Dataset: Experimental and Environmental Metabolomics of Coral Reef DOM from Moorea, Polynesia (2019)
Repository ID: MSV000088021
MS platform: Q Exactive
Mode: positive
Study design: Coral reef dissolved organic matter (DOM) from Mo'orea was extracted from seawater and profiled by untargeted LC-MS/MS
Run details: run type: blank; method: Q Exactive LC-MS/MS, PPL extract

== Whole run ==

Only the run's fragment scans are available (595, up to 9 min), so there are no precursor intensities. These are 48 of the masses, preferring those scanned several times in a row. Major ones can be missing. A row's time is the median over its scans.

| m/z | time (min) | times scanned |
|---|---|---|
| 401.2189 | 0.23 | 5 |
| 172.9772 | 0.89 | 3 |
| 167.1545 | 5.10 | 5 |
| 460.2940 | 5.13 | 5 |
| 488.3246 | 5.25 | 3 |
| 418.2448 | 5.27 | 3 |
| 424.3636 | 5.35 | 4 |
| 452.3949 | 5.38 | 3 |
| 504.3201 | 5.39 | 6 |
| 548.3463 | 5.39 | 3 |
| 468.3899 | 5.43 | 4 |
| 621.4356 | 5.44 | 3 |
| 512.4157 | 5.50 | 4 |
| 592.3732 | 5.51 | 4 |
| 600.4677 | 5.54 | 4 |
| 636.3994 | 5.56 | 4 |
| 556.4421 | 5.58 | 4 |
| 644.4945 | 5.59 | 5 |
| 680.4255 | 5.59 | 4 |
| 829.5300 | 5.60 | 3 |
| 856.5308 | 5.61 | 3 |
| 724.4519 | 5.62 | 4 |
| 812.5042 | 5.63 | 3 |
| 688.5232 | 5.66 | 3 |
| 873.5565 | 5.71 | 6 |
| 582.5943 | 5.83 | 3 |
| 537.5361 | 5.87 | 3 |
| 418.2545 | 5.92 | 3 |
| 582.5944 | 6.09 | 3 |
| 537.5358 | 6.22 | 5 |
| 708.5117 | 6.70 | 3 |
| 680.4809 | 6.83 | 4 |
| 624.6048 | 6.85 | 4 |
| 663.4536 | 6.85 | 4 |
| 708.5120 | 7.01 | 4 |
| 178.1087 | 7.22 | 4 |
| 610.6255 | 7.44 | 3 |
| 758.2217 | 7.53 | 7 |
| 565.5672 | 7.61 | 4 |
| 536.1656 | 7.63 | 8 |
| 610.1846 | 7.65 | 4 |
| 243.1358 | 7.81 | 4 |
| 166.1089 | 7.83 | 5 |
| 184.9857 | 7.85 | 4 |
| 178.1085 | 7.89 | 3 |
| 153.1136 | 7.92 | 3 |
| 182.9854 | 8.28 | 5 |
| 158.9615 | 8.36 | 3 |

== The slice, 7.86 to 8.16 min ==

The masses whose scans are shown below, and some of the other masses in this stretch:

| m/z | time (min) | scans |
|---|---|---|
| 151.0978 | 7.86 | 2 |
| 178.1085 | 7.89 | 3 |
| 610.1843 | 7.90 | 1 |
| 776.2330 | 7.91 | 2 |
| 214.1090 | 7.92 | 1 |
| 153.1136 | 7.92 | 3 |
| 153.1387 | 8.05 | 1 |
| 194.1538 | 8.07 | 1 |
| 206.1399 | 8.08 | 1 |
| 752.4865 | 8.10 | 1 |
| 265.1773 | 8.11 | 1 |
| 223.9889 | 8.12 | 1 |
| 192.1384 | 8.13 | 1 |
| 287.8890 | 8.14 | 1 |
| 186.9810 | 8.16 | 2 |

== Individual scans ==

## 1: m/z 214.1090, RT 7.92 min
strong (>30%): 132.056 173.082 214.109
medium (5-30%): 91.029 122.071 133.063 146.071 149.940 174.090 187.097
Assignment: The ion is C11H12N5+.
Peak assignments: m/z 91.029 C5H3N2+ | m/z 122.071 C6H8N3+ (loss of C5H4N2) | m/z 132.056 C7H6N3+ (loss of C4H6N2) | m/z 146.071 C8H8N3+ (loss of C3H4N2) | m/z 173.082 C9H9N4+ (loss of C2H3N) | m/z 174.090 C9H10N4+• | m/z 187.097 C10H11N4+ (loss of HCN) | m/z 214.109 precursor

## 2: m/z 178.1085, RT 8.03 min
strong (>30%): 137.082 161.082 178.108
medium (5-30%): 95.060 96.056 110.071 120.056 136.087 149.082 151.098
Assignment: The ion is C8H12N5+.
Peak assignments: m/z 95.060 C5H7N2+ (loss of C3H5N3) | m/z 96.056 C4H6N3+ (loss of C4H6N2) | m/z 110.071 C5H8N3+ (loss of C3H4N2) | m/z 120.056 C6H6N3+ (loss of C2H6N2) | m/z 136.087 C7H10N3+ (loss of CH2N2) | m/z 137.082 C6H9N4+ (loss of C2H3N) | m/z 149.082 C7H9N4+ (loss of CH3N) | m/z 151.098 C7H11N4+ (loss of HCN) | m/z 161.082 C8H9N4+ (loss of NH3) | m/z 178.108 precursor

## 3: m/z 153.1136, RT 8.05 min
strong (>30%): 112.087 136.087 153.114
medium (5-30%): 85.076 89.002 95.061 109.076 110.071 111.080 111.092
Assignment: The ion is C7H13N4+.
Peak assignments: m/z 85.076 C4H9N2+ (loss of C3H4N2) | m/z 95.061 C5H7N2+ (loss of C2H6N2) | m/z 109.076 C6H9N2+ (loss of CH4N2) | m/z 110.071 C5H8N3+ (loss of C2H5N) | m/z 111.092 C6H11N2+ (loss of CH2N2) | m/z 112.087 C5H10N3+ (loss of C2H3N) | m/z 136.087 C7H10N3+ (loss of NH3) | m/z 153.114 precursor

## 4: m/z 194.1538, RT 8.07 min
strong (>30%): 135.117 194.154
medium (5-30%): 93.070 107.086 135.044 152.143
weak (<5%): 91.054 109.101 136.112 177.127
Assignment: The ion is C12H20NO+.
Peak assignments: m/z 93.070 C7H9+ | m/z 107.086 C8H11+ (loss of C4H9NO) | m/z 109.101 C8H13+ (loss of C4H7NO) | m/z 135.117 C10H15+ (loss of C2H5NO) | m/z 136.112 C9H14N+ (loss of C3H6O) | m/z 152.143 C10H18N+ (loss of C2H2O) | m/z 177.127 C12H17O+ (loss of NH3) | m/z 194.154 precursor

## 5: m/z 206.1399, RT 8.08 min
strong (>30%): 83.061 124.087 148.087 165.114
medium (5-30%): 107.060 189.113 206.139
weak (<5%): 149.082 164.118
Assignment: The ion is C10H16N5+.
Peak assignments: m/z 83.061 C4H7N2+ | m/z 107.060 C6H7N2+ (loss of C4H9N3) | m/z 124.087 C6H10N3+ (loss of C4H6N2) | m/z 148.087 C8H10N3+ (loss of C2H6N2) | m/z 165.114 C8H13N4+ (loss of C2H3N) | m/z 189.113 C10H13N4+ (loss of NH3) | m/z 206.139 precursor

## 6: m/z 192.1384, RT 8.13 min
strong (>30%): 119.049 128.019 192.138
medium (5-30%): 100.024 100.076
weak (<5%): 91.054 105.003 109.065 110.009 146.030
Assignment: The ion is C12H18NO+.
Peak assignments: m/z 100.076 C5H10NO+ (loss of C7H8) | m/z 119.049 C8H7O+ (loss of C4H11N) | m/z 192.138 precursor

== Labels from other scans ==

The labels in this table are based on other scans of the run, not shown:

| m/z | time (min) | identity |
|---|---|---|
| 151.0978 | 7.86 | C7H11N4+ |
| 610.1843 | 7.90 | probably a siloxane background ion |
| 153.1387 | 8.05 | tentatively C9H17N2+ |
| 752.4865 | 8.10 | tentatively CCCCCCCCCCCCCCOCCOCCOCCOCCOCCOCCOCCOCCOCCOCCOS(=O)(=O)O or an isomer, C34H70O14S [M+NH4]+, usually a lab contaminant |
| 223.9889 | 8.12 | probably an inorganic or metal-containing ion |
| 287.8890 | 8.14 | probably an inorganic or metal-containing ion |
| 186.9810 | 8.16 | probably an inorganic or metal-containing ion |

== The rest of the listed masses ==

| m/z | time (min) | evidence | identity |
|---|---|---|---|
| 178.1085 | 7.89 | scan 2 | C8H12N5+ |
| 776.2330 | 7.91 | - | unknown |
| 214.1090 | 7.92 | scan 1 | C11H12N5+ |
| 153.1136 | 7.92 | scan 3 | C7H13N4+ |
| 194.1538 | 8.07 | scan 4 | C12H20NO+ |
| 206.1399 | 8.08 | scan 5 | C10H16N5+ |
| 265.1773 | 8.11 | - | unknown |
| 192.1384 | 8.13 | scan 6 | C12H18NO+ |